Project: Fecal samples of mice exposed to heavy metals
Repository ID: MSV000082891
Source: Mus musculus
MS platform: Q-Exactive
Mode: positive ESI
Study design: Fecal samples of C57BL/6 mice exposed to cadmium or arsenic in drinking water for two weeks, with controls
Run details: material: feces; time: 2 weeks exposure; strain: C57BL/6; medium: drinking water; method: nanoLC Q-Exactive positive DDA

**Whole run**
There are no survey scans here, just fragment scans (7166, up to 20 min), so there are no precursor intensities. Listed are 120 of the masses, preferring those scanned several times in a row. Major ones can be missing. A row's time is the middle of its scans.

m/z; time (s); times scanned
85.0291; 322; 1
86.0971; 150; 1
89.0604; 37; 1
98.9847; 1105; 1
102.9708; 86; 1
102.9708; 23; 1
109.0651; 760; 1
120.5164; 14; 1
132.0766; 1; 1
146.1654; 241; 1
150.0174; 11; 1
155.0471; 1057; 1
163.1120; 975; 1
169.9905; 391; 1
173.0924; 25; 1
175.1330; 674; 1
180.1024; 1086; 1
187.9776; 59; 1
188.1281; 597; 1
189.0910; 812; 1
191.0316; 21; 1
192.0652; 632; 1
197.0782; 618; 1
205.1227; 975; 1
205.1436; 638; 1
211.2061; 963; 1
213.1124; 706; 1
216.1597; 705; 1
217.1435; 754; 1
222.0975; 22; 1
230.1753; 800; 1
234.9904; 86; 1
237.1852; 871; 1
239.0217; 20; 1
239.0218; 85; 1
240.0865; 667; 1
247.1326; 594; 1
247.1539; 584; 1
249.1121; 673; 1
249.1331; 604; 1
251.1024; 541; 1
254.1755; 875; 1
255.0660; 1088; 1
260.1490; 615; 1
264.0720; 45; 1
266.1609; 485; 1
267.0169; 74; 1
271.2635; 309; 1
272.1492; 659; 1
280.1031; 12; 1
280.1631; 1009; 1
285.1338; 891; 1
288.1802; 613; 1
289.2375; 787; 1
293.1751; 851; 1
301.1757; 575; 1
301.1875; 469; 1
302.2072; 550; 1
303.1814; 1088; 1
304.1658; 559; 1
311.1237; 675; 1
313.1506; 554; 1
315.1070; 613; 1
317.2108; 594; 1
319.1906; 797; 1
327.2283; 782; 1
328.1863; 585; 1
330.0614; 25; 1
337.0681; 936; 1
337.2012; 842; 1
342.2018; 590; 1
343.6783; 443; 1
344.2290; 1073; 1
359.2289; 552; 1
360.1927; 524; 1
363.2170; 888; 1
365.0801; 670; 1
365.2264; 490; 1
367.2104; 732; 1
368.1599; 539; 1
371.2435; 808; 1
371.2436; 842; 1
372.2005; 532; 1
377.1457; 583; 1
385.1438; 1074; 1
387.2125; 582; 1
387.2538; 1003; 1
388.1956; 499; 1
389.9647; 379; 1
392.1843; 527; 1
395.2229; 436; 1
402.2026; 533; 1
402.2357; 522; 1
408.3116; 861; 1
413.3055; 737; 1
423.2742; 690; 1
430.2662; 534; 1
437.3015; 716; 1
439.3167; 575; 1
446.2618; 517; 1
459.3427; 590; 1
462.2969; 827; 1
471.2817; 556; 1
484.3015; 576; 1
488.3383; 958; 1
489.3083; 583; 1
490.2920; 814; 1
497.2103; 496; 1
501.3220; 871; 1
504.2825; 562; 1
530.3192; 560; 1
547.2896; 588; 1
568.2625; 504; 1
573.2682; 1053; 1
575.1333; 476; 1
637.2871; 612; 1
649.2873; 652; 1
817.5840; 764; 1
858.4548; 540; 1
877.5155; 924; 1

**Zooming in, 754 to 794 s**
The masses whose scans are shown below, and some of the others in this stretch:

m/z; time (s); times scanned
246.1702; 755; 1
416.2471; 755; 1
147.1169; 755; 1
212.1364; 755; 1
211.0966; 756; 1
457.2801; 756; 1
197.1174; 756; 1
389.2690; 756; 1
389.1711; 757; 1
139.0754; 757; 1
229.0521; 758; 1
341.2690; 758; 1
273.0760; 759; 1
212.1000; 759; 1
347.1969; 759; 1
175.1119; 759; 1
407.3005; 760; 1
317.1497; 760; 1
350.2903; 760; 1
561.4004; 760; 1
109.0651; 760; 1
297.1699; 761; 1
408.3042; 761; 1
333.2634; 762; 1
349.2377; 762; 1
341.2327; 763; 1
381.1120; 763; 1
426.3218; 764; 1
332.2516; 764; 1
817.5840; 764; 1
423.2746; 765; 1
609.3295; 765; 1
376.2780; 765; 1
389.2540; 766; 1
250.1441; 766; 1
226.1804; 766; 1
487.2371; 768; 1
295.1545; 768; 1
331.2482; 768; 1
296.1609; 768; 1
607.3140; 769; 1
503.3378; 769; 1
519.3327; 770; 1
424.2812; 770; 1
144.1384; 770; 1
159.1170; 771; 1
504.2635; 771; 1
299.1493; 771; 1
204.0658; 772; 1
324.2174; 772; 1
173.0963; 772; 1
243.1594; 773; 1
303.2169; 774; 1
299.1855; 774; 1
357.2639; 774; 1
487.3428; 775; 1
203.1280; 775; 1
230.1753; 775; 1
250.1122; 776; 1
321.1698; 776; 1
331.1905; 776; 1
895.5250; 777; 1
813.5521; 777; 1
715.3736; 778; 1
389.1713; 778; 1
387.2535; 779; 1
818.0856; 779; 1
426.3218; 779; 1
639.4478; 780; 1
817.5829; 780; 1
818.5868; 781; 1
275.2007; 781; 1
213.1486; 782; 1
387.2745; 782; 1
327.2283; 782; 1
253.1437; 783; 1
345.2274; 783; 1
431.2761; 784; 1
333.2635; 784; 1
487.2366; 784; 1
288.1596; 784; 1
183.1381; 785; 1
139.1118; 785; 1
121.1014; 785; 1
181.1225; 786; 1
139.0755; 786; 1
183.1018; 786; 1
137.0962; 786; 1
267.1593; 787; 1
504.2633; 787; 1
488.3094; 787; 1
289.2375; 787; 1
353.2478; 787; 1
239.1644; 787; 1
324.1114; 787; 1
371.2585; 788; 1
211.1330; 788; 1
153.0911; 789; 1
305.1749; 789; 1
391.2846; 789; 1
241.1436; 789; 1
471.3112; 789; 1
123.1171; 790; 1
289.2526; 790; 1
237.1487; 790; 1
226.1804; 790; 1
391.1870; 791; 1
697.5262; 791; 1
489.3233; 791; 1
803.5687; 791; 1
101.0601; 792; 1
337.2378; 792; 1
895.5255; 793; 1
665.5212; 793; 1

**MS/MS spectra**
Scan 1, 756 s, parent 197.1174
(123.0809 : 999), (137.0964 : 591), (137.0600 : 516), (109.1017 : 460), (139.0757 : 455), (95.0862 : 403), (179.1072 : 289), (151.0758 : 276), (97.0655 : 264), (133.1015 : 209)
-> The ion is C11H17O3+. Confidence 1.00.
Annotated peaks: 95.0862 C7H11+; 97.0655 C6H9O+; 109.1017 C8H13+; 123.0809 C8H11O+; 133.1015 C10H13+; 137.0600 C8H9O2+; 137.0964 C9H13O+; 139.0757 C8H11O2+; 151.0758 C9H11O2+; 179.1072 C11H15O2+

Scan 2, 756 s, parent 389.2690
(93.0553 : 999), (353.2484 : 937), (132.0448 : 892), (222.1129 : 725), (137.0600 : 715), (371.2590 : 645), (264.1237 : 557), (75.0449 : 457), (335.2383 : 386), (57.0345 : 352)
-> The ion is C24H37O4+. Confidence 1.00.
Annotated peaks: 57.0345 C3H5O+; 75.0449 C3H7O2+; 93.0553 C3H9O3+; 137.0600 C8H9O2+; 335.2383 C24H31O+; 353.2484 C24H33O2+; 371.2590 C24H35O3+

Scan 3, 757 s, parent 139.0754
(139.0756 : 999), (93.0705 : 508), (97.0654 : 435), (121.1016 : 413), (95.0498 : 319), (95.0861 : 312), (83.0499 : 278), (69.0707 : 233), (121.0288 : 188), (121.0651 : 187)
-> C8H11O2+; most likely C8H10O2 as [M+H]+. No structure assigned. Confidence 0.96.
Annotated peaks: 69.0707 C5H9+; 83.0499 C5H7O+; 93.0705 C7H9+; 95.0498 C6H7O+; 95.0861 C7H11+; 97.0654 C6H9O+; 121.0651 C8H9O+; 139.0756 C8H11O2+ (precursor)

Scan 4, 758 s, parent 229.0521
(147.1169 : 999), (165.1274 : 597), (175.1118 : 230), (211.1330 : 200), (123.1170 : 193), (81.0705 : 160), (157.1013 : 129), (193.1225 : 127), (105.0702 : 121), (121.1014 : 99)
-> By mass alone: 121.1014 C9H13+, 105.0702 C8H9+, 81.0705 C6H9+. No formula scored well. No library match.

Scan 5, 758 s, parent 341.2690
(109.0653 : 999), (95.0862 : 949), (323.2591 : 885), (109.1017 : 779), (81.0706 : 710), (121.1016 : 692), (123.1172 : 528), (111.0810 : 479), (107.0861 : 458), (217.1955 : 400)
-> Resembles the [M+H]+ spectrum of FA 20:2 (m/z 309.2788); the precursor differs by +O2. Likely C20H36O4, observed as [M+H]+. Treat the relationship as a lead only.
Annotated peaks: 81.0706 C6H9+; 95.0862 C7H11+; 107.0861 C8H11+; 109.0653 C7H9O+; 109.1017 C8H13+; 111.0810 C7H11O+; 121.1016 C9H13+; 123.1172 C9H15+; 323.2591 C20H35O3+

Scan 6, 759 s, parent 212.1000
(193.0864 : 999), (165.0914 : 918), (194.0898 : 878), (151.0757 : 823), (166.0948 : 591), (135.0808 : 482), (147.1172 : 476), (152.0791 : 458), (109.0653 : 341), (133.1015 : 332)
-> C11H15O4+; most likely C11H14O4 as [M+H]+. No structure assigned. The selected precursor is its M+1 isotope peak. Confidence 0.85.

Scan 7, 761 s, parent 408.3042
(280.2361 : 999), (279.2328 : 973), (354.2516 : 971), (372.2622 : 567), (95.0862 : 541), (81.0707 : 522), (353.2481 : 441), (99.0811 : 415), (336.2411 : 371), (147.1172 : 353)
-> By mass alone: 147.1172 C11H15+, 99.0811 C6H11O+, 95.0862 C7H11+, 81.0707 C6H9+. No formula scored well. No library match.

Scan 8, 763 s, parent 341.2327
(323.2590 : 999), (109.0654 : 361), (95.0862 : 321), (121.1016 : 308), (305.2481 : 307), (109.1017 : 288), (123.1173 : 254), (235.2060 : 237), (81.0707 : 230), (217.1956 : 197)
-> C19H33O5+; most likely C19H32O5 as [M+H]+. No structure assigned. Confidence 0.72.
Annotated peaks: 81.0707 C6H9+; 95.0862 C7H11+; 109.0654 C7H9O+; 109.1017 C8H13+; 121.1016 C9H13+; 123.1173 C9H15+; 217.1956 C16H25+; 235.2060 C16H27O+

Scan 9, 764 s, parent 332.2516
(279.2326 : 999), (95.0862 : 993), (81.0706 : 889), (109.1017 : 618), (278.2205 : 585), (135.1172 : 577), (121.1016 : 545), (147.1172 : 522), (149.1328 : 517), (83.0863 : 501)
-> C18H35O5+; most likely C18H34O5 as [M+H]+. No structure assigned. The selected precursor is its M+1 isotope peak. Confidence 0.76.

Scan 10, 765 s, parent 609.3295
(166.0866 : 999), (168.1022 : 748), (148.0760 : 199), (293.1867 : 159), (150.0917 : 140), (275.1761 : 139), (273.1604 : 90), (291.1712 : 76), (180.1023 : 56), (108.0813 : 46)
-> The ion is C33H45N4O7+. Confidence 0.96. Likely class: Tetrapyrroles and derivatives.
Annotated peaks: 108.0813 C7H10N+; 148.0760 C9H10NO+; 150.0917 C9H12NO+; 166.0866 C9H12NO2+; 168.1022 C9H14NO2+; 180.1023 C10H14NO2+; 273.1604 C16H21N2O2+; 275.1761 C16H23N2O2+; 291.1712 C16H23N2O3+; 293.1867 C16H25N2O3+

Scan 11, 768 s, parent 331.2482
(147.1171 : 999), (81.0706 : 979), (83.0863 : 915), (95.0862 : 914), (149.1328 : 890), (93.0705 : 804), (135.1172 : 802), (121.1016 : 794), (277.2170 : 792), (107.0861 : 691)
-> Level 3: related to FA 18:2;O, with +H2O2 (+34.0055 Da). Formula C18H34O5, [M+H]+. The formula is firmer than the structure.
Annotated peaks: 81.0706 C6H9+; 83.0863 C6H11+; 93.0705 C7H9+; 95.0862 C7H11+; 107.0861 C8H11+; 121.1016 C9H13+; 135.1172 C10H15+; 147.1171 C11H15+; 149.1328 C11H17+; 277.2170 C18H29O2+

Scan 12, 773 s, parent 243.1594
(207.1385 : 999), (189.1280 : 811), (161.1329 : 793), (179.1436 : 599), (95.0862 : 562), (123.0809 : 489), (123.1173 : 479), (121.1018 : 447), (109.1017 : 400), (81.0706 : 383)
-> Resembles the [M+H]+ spectrum of Nephromopsic acid (CCCCCCCCCCCCCC1OC(=O)C(C)C1C(=O)O, m/z 327.2530); the precursor differs by -C6H12. Formula C13H22O4, [M+H]+. The scaffold is a hypothesis.
Annotated peaks: 81.0706 C6H9+; 95.0862 C7H11+; 109.1017 C8H13+; 121.1018 C9H13+; 123.0809 C8H11O+; 123.1173 C9H15+; 161.1329 C12H17+; 179.1436 C12H19O+; 189.1280 C13H17O+; 207.1385 C13H19O2+

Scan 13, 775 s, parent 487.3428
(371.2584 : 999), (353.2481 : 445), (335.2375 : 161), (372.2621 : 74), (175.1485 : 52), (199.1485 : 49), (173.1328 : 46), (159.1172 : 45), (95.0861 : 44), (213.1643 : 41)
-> C30H47O5+; most likely C30H46O5 as [M+H]+. No structure assigned. Confidence 0.72.
Annotated peaks: 95.0861 C7H11+; 159.1172 C12H15+; 173.1328 C13H17+; 175.1485 C13H19+; 199.1485 C15H19+; 213.1643 C16H21+; 353.2481 C24H33O2+; 371.2584 C24H35O3+

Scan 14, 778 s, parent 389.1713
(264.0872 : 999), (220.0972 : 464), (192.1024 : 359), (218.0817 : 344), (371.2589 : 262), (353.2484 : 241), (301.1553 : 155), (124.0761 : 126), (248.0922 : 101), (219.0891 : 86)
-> C20H25N2O6+; most likely C20H24N2O6 as [M+H]+. No structure assigned. Confidence 0.75.
Annotated peaks: 124.0761 C7H10NO+; 192.1024 C11H14NO2+; 218.0817 C12H12NO3+; 220.0972 C12H14NO3+; 248.0922 C13H14NO4+; 264.0872 C13H14NO5+; 301.1553 C17H21N2O3+

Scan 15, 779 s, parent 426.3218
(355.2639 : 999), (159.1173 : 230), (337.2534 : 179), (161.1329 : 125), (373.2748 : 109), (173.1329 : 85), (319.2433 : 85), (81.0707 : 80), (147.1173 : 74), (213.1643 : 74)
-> [M+NH4]+ of C24H40O5, probably Muricholic acid, CC(CCC(=O)O)C1CCC2C3C(O)C(O)C4CC(O)CCC4(C)C3CCC12C. Confidence 0.73. Likely class: Steroids and steroid derivatives.
Annotated peaks: 81.0707 C6H9+; 147.1173 C11H15+; 159.1173 C12H15+; 161.1329 C12H17+; 173.1329 C13H17+; 213.1643 C16H21+; 337.2534 C24H33O+; 355.2639 C24H35O2+; 373.2748 C24H37O3+
Candidates for C24H40O5 [M+NH4]+, with the chance of each: Muricholic acid, CC(CCC(=O)O)C1CCC2C3C(O)C(O)C4CC(O)CCC4(C)C3CCC12C (0.73); CC(CCC(=O)O)C1CCC2C3C(O)CC4CC(O)CCC4(C)C3C(O)CC12C (0.05); something else (0.22)

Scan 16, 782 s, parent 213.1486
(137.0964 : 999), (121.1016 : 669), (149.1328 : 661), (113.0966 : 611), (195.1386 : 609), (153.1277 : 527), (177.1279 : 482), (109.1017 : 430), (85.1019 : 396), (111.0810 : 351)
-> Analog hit: 12-Hydroxy lauric acid | O=C(O)CCCCCCCCCCCO | [M+H-H2O]+ | delta +13.9793 | +O -H2. That gives C12H21O3+. Treat the relationship as a lead only.
Annotated peaks: 85.1019 C6H13+; 109.1017 C8H13+; 111.0810 C7H11O+; 113.0966 C7H13O+; 121.1016 C9H13+; 137.0964 C9H13O+; 153.1277 C10H17O+; 177.1279 C12H17O+; 195.1386 C12H19O2+

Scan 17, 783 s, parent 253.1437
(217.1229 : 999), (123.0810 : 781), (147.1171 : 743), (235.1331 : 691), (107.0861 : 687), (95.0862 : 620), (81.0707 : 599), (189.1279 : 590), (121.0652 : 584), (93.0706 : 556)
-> The ion is C14H21O4+. Confidence 0.99.
Annotated peaks: 81.0707 C6H9+; 93.0706 C7H9+; 95.0862 C7H11+; 107.0861 C8H11+; 121.0652 C8H9O+; 123.0810 C8H11O+; 147.1171 C11H15+; 189.1279 C13H17O+; 217.1229 C14H17O2+; 235.1331 C14H19O3+

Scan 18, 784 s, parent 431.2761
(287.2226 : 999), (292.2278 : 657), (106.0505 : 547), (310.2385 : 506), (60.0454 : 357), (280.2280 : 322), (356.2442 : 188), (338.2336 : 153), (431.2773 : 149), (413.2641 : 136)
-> Comes out with scan 15, and together they fit one molecule, C24H40O5, as [M+NH4]+ there and [M+Na]+ here. Going by this scan only: C21H39N2O7+; most likely C21H38N2O7 as [M+H]+. No structure assigned. Confidence 0.99. Likely class: Carboxylic acids and derivatives.
Annotated peaks: 60.0454 C2H6NO+; 106.0505 C3H8NO3+; 280.2280 C17H30NO2+; 287.2226 C16H31O4+; 292.2278 C18H30NO2+; 310.2385 C18H32NO3+; 338.2336 C19H32NO4+; 356.2442 C19H34NO5+; 431.2773 C21H39N2O7+ (precursor)
Candidates for C21H38N2O7 [M+H]+, with the chance of each: O=C(O)CNC(=O)CCCCCCCCCCCCCCC(=O)NC(CO)C(=O)O (in silico) (0.05); O=C(O)CCCCCCCCCCCCCCC(=O)NC(CO)C(=O)NCC(=O)O (in silico) (0.05); something else (0.90)

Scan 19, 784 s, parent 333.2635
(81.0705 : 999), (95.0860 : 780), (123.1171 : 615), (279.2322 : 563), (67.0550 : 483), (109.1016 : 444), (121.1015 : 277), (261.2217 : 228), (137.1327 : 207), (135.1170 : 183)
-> C18H37O5+; most likely C18H36O5 as [M+H]+. No structure assigned. Confidence 0.98.
Annotated peaks: 67.0550 C5H7+; 81.0705 C6H9+; 95.0860 C7H11+; 109.1016 C8H13+; 121.1015 C9H13+; 123.1171 C9H15+; 135.1170 C10H15+; 137.1327 C10H17+; 261.2217 C18H29O+; 279.2322 C18H31O2+
Candidates for C18H36O5 [M+H]+, with the chance of each: CCCCCC(O)C(O)CC(O)CCCCCCCCC(=O)O (in silico) (0.05); 9,10,13-trihydroxystearic acid, CCCCCC(O)CCC(O)C(O)CCCCCCCC(=O)O (0.04); 9,12,13-trihydroxyoctadecanoic acid, CCCCCC(O)C(O)CCC(O)CCCCCCCC(=O)O (in silico) (0.03); something else (0.88)

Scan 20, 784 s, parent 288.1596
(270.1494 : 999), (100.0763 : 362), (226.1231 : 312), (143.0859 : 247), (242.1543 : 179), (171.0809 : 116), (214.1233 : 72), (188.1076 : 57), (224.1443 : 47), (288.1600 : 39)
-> The ion is C17H22NO3+. Confidence 1.00.
Annotated peaks: 100.0763 C5H10NO+; 143.0859 C11H11+; 171.0809 C12H11O+; 188.1076 C12H14NO+; 214.1233 C14H16NO+; 224.1443 C16H18N+; 226.1231 C15H16NO+; 242.1543 C16H20NO+; 270.1494 C17H20NO2+; 288.1600 C17H22NO3+ (precursor)

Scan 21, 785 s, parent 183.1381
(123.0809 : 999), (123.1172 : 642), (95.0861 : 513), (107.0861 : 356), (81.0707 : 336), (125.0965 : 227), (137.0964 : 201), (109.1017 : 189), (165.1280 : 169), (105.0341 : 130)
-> The ion is C11H19O2+. Confidence 1.00.
Annotated peaks: 81.0707 C6H9+; 95.0861 C7H11+; 107.0861 C8H11+; 109.1017 C8H13+; 123.0809 C8H11O+; 123.1172 C9H15+; 125.0965 C8H13O+; 137.0964 C9H13O+; 165.1280 C11H17O+

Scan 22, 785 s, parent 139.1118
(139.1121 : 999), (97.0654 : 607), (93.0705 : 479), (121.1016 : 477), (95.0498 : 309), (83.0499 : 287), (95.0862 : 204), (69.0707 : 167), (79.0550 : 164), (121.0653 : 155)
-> The ion is C9H15O+. Confidence 1.00.
Annotated peaks: 69.0707 C5H9+; 79.0550 C6H7+; 83.0499 C5H7O+; 93.0705 C7H9+; 95.0498 C6H7O+; 95.0862 C7H11+; 97.0654 C6H9O+; 121.1016 C9H13+; 139.1121 C9H15O+ (precursor)

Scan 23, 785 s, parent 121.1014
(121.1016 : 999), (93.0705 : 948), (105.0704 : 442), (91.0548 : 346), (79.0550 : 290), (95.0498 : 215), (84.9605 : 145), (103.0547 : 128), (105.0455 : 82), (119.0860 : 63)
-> The ion is C9H13+. Confidence 1.00.
Annotated peaks: 79.0550 C6H7+; 91.0548 C7H7+; 93.0705 C7H9+; 105.0704 C8H9+; 121.1016 C9H13+ (precursor)
Candidates for C9H14O [M+H-H2O]+, with the chance of each: 2-methylocta-3,5,7-trien-2-ol, C=CC=CC=CC(C)(C)O (0.13); nona-3,5,7-trien-2-ol, CC=CC=CC=CC(C)O (0.09); 2,6-dimethylhept-5-en-3-yn-2-ol, CC(C)=CC#CC(C)(C)O (0.04); something else (0.74)

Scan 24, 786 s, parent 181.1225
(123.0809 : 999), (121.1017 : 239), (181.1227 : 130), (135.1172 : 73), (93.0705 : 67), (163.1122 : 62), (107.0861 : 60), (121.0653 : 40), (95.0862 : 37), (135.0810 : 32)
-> The ion is C11H17O2+. Confidence 1.00.
Annotated peaks: 93.0705 C7H9+; 107.0861 C8H11+; 121.1017 C9H13+; 123.0809 C8H11O+; 135.1172 C10H15+; 163.1122 C11H15O+; 181.1227 C11H17O2+ (precursor)

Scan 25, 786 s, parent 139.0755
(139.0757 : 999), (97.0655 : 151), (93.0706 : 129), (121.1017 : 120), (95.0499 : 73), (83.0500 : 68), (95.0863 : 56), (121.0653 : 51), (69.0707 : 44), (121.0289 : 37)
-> The ion is C8H11O2+. Possibly formed in the source. Confidence 1.00.
Annotated peaks: 69.0707 C5H9+; 83.0500 C5H7O+; 93.0706 C7H9+; 95.0499 C6H7O+; 95.0863 C7H11+; 97.0655 C6H9O+; 121.0653 C8H9O+; 139.0757 C8H11O2+ (precursor)

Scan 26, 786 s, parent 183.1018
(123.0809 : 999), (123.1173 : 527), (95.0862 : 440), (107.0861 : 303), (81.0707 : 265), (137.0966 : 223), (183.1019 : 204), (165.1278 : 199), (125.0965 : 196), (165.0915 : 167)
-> C10H15O3+; most likely C10H14O3 as [M+H]+. No structure assigned. Confidence 0.83.
Annotated peaks: 81.0707 C6H9+; 95.0862 C7H11+; 107.0861 C8H11+; 123.0809 C8H11O+; 125.0965 C8H13O+; 137.0966 C9H13O+; 165.0915 C10H13O2+; 183.1019 C10H15O3+ (precursor)

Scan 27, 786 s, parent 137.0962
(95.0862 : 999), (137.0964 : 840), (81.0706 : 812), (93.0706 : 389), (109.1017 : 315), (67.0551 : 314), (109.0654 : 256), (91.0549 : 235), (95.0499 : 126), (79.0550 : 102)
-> The ion is C9H13O+. Confidence 1.00.
Annotated peaks: 67.0551 C5H7+; 79.0550 C6H7+; 81.0706 C6H9+; 91.0549 C7H7+; 93.0706 C7H9+; 95.0499 C6H7O+; 95.0862 C7H11+; 109.0654 C7H9O+; 109.1017 C8H13+; 137.0964 C9H13O+ (precursor)

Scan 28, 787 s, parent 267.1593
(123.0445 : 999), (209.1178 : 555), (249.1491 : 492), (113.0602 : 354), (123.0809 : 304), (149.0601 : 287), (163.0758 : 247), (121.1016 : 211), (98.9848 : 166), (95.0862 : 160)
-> The ion is C15H23O4+. Confidence 1.00.
Annotated peaks: 95.0862 C7H11+; 113.0602 C6H9O2+; 121.1016 C9H13+; 123.0445 C7H7O2+; 123.0809 C8H11O+; 149.0601 C9H9O2+; 163.0758 C10H11O2+; 209.1178 C12H17O3+; 249.1491 C15H21O3+

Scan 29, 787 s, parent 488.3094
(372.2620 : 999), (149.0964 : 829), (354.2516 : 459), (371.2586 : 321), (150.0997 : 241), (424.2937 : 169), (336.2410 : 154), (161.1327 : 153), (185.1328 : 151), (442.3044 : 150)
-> The ion is C29H43O6+. The selected precursor is its M+1 isotope peak.

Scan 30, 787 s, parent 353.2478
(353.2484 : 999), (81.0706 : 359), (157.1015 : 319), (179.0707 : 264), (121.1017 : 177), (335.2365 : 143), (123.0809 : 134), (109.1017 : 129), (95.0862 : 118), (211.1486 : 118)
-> The ion is C24H33O2+. Confidence 0.91.
Annotated peaks: 81.0706 C6H9+; 95.0862 C7H11+; 109.1017 C8H13+; 121.1017 C9H13+; 123.0809 C8H11O+; 157.1015 C12H13+; 211.1486 C16H19+; 353.2484 C24H33O2+ (precursor)

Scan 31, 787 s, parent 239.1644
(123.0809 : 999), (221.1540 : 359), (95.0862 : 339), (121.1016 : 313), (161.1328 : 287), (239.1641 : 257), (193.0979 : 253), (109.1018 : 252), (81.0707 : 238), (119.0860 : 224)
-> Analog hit: 5-hydroxyculmorin | CC1(C)C(O)CCC2(C)C3C(O)CC2(C)C(O)C31 | [M+H-H2O]+ | delta +1.9793 | +O -CH2. That gives C14H23O3+. Treat the relationship as a lead only.
Annotated peaks: 81.0707 C6H9+; 95.0862 C7H11+; 109.1018 C8H13+; 119.0860 C9H11+; 121.1016 C9H13+; 123.0809 C8H11O+; 161.1328 C12H17+; 221.1540 C14H21O2+; 239.1641 C14H23O3+ (precursor)

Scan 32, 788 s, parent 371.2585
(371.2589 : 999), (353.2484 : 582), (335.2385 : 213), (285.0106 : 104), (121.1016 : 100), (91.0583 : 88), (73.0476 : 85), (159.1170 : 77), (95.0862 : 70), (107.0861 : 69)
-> The ion is C24H35O3+. Confidence 1.00.
Annotated peaks: 95.0862 C7H11+; 107.0861 C8H11+; 121.1016 C9H13+; 159.1170 C12H15+; 335.2385 C24H31O+; 353.2484 C24H33O2+; 371.2589 C24H35O3+ (precursor)

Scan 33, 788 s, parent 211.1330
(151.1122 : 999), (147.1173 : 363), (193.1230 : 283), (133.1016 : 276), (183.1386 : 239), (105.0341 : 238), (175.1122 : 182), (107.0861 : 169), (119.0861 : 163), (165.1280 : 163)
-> C12H19O3+; most likely C12H18O3 as [M+H]+. No structure assigned. Confidence 0.84.
Annotated peaks: 105.0341 C7H5O+; 107.0861 C8H11+; 119.0861 C9H11+; 133.1016 C10H13+; 147.1173 C11H15+; 151.1122 C10H15O+; 165.1280 C11H17O+; 175.1122 C12H15O+; 183.1386 C11H19O2+; 193.1230 C12H17O2+

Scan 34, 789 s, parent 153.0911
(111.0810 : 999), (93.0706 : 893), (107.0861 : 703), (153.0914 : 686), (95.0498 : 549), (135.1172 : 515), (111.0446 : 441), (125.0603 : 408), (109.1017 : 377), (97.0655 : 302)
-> The ion is C9H13O2+. Confidence 1.00.
Annotated peaks: 93.0706 C7H9+; 95.0498 C6H7O+; 97.0655 C6H9O+; 107.0861 C8H11+; 109.1017 C8H13+; 111.0446 C6H7O2+; 111.0810 C7H11O+; 125.0603 C7H9O2+; 153.0914 C9H13O2+ (precursor)

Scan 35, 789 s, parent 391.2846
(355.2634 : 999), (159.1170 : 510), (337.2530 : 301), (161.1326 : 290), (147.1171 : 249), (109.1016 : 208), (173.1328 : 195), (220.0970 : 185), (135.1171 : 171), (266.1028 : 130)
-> The ion is C24H39O4+. Confidence 1.00.
Annotated peaks: 109.1016 C8H13+; 135.1171 C10H15+; 147.1171 C11H15+; 159.1170 C12H15+; 161.1326 C12H17+; 173.1328 C13H17+; 337.2530 C24H33O+; 355.2634 C24H35O2+

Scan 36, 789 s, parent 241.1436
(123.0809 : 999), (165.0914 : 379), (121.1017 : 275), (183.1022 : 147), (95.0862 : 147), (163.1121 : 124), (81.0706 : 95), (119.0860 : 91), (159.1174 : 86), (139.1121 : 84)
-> C13H21O4+; most likely C13H20O4 as [M+H]+. No structure assigned. Confidence 0.79.
Annotated peaks: 81.0706 C6H9+; 95.0862 C7H11+; 119.0860 C9H11+; 121.1017 C9H13+; 123.0809 C8H11O+; 139.1121 C9H15O+; 159.1174 C12H15+; 163.1121 C11H15O+; 165.0914 C10H13O2+; 183.1022 C10H15O3+

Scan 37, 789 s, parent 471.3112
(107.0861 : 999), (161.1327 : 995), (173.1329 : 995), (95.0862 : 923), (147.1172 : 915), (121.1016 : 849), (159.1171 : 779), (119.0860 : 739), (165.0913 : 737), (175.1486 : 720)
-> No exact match. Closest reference: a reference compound, CC1(C(=O)O)CCC2(C)CCC3(C)C(=C2C1)CC(=O)C1C2(C)CCC(=O)C(C)(C)C2CCC13C ([M+H]+ 469.3312), shifted by +1.9793 (+O -CH2). So [M+H]+ of C29H42O5. The formula is firmer than the structure.
Annotated peaks: 95.0862 C7H11+; 107.0861 C8H11+; 119.0860 C9H11+; 121.1016 C9H13+; 147.1172 C11H15+; 159.1171 C12H15+; 161.1327 C12H17+; 165.0913 C10H13O2+; 173.1329 C13H17+; 175.1486 C13H19+

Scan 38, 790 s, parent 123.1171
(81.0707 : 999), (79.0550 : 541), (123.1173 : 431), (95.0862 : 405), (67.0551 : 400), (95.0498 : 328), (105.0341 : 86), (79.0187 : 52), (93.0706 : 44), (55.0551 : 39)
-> The ion is C9H15+. Confidence 1.00.
Annotated peaks: 67.0551 C5H7+; 79.0550 C6H7+; 81.0707 C6H9+; 93.0706 C7H9+; 95.0862 C7H11+; 123.1173 C9H15+ (precursor)

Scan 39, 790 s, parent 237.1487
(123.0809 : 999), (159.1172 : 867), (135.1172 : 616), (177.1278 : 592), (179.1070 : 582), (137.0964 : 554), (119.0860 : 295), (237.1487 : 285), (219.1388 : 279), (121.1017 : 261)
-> The ion is C14H21O3+. Confidence 1.00.
Annotated peaks: 119.0860 C9H11+; 121.1017 C9H13+; 123.0809 C8H11O+; 135.1172 C10H15+; 137.0964 C9H13O+; 159.1172 C12H15+; 177.1278 C12H17O+; 179.1070 C11H15O2+; 219.1388 C14H19O2+; 237.1487 C14H21O3+ (precursor)

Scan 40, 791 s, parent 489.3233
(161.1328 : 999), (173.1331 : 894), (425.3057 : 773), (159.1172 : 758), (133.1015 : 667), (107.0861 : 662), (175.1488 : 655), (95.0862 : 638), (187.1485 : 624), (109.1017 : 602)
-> C29H45O6+; most likely C29H44O6 as [M+H]+. No structure assigned. Confidence 0.78.
Annotated peaks: 95.0862 C7H11+; 107.0861 C8H11+; 109.1017 C8H13+; 133.1015 C10H13+; 159.1172 C12H15+; 161.1328 C12H17+; 173.1331 C13H17+; 175.1488 C13H19+; 187.1485 C14H19+; 425.3057 C28H41O3+
Candidates for C29H44O6 [M+H]+, with the chance of each: CC1(C)CCC2(C(=O)O)CCC3=C(CCC4C3(C)CCC3C4(C)CC(O)C(O)C3(C)C(=O)O)C2C1 (0.28); something else (0.72)

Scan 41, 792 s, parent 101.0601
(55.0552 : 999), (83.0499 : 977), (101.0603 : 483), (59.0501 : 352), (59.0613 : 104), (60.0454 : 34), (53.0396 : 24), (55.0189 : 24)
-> The ion is C5H9O2+. Confidence 1.00.
Annotated peaks: 55.0552 C4H7+; 59.0501 C3H7O+; 83.0499 C5H7O+; 101.0603 C5H9O2+ (precursor)

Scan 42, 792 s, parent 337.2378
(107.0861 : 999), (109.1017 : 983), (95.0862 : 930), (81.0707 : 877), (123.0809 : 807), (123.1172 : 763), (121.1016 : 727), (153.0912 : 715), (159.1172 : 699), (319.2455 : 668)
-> The ion is C20H33O4+. Confidence 1.00.
Annotated peaks: 81.0707 C6H9+; 95.0862 C7H11+; 107.0861 C8H11+; 109.1017 C8H13+; 121.1016 C9H13+; 123.0809 C8H11O+; 123.1172 C9H15+; 153.0912 C9H13O2+; 159.1172 C12H15+

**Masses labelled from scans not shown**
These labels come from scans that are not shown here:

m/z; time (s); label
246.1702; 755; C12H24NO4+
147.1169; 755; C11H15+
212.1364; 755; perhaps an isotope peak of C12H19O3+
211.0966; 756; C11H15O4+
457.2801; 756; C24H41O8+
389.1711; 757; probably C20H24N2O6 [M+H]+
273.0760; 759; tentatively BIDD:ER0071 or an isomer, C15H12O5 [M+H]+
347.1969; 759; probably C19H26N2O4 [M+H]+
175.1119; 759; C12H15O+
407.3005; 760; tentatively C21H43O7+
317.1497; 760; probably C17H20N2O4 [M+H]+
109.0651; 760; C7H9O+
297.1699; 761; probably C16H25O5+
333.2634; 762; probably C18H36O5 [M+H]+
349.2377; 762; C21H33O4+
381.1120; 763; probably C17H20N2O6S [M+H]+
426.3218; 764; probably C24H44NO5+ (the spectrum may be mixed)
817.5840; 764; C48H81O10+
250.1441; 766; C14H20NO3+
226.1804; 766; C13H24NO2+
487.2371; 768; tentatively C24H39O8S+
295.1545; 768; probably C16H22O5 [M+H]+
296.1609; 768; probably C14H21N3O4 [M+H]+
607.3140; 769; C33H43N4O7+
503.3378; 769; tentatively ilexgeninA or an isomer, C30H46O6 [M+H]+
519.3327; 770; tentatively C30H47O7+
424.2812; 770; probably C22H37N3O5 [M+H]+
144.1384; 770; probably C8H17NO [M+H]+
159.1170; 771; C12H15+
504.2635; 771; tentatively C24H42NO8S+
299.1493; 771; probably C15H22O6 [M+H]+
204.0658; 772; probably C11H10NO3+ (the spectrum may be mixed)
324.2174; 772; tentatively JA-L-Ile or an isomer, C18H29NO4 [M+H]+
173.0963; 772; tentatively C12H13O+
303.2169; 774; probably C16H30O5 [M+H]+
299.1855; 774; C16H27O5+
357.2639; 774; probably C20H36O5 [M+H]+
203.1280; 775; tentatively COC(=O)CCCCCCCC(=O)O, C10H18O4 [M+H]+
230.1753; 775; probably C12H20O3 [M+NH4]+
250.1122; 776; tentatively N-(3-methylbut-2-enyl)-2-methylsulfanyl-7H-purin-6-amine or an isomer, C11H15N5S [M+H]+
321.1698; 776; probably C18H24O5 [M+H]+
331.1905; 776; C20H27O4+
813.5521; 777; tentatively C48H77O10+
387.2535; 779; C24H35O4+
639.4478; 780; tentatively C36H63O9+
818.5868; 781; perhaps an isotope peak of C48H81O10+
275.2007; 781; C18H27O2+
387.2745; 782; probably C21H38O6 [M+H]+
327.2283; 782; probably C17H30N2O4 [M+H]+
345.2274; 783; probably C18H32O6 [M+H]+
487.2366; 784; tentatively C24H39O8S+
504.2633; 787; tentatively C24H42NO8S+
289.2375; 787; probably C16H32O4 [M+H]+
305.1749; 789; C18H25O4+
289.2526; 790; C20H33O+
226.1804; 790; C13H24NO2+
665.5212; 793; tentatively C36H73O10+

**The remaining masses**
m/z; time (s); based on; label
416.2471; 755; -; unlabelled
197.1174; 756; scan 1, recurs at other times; C11H17O3+ (perhaps background, or a peak's tail)
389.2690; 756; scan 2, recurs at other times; C24H37O4+ (perhaps background, or a peak's tail)
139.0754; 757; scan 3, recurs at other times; probably C8H10O2 [M+H]+ (perhaps background, or a peak's tail)
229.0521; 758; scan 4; unlabelled
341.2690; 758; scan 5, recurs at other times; probably C20H36O4 [M+H]+ (perhaps background, or a peak's tail)
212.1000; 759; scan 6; perhaps an isotope peak of C11H15O4+
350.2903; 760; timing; probably [M+NH4]+ of the molecule that gives 333.2634 (C18H36O5)
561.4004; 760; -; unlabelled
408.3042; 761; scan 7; unlabelled
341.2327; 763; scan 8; probably C19H32O5 [M+H]+
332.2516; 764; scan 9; perhaps an isotope peak of C18H35O5+
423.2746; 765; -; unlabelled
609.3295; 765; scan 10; C33H45N4O7+
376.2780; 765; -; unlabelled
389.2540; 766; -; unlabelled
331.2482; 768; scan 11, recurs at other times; probably C18H34O5 [M+H]+ (perhaps background, or a peak's tail)
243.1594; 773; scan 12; probably C13H22O4 [M+H]+
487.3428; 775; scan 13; probably C30H46O5 [M+H]+
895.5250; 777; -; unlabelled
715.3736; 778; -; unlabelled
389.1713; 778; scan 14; probably C20H24N2O6 [M+H]+
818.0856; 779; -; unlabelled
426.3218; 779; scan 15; likely Muricholic acid, C24H40O5 [M+NH4]+
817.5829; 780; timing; probably [2M+H]+ of the molecule that gives 426.3218 (likely Muricholic acid)
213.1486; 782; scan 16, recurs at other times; C12H21O3+ (perhaps background, or a peak's tail)
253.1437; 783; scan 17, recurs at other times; C14H21O4+ (perhaps background, or a peak's tail)
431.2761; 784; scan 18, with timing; probably C21H38N2O7 [M+H]+, though it may just be [M+Na]+ of the molecule that gives 426.3218 (likely Muricholic acid)
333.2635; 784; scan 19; probably C18H36O5 [M+H]+
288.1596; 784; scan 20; C17H22NO3+
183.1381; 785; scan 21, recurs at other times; C11H19O2+ (perhaps background, or a peak's tail)
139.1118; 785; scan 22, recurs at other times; C9H15O+ (perhaps background, or a peak's tail)
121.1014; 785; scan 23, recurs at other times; C9H13+ (perhaps background, or a peak's tail)
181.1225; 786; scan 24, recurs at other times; C11H17O2+ (perhaps background, or a peak's tail)
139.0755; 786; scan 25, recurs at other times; C8H11O2+ (perhaps background, or a peak's tail)
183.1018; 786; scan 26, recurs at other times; probably C10H14O3 [M+H]+ (perhaps background, or a peak's tail)
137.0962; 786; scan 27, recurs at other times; C9H13O+ (perhaps background, or a peak's tail)
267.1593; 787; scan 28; C15H23O4+
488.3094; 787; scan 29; perhaps an isotope peak of C29H43O6+
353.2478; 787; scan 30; C24H33O2+
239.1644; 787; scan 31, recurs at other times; C14H23O3+ (perhaps background, or a peak's tail)
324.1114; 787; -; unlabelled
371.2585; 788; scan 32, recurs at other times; C24H35O3+ (perhaps background, or a peak's tail)
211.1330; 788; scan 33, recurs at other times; probably C12H18O3 [M+H]+ (perhaps background, or a peak's tail)
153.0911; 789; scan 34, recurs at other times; C9H13O2+ (perhaps background, or a peak's tail)
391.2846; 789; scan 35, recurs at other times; C24H39O4+ (perhaps background, or a peak's tail)
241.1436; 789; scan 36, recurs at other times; probably C13H20O4 [M+H]+ (perhaps background, or a peak's tail)
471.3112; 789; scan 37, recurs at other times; probably C29H42O5 [M+H]+ (perhaps background, or a peak's tail)
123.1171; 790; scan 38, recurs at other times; C9H15+ (perhaps background, or a peak's tail)
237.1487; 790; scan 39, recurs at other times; C14H21O3+ (perhaps background, or a peak's tail)
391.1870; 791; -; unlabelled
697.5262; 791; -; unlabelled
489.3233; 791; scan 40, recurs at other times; probably C29H44O6 [M+H]+ (perhaps background, or a peak's tail)
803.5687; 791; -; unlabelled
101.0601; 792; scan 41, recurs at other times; C5H9O2+ (perhaps background, or a peak's tail)
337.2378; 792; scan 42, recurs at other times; C20H33O4+ (perhaps background, or a peak's tail)
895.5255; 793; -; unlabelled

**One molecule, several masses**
- At 762 s, 2 masses probably come from one molecule, C18H36O5: 333.2634 [M+H]+ and 350.2903 [M+NH4]+.
- At 779 s, 2 masses probably come from one molecule, likely Muricholic acid (C24H40O5): 426.3218 [M+NH4]+ and 817.5829 [2M+H]+.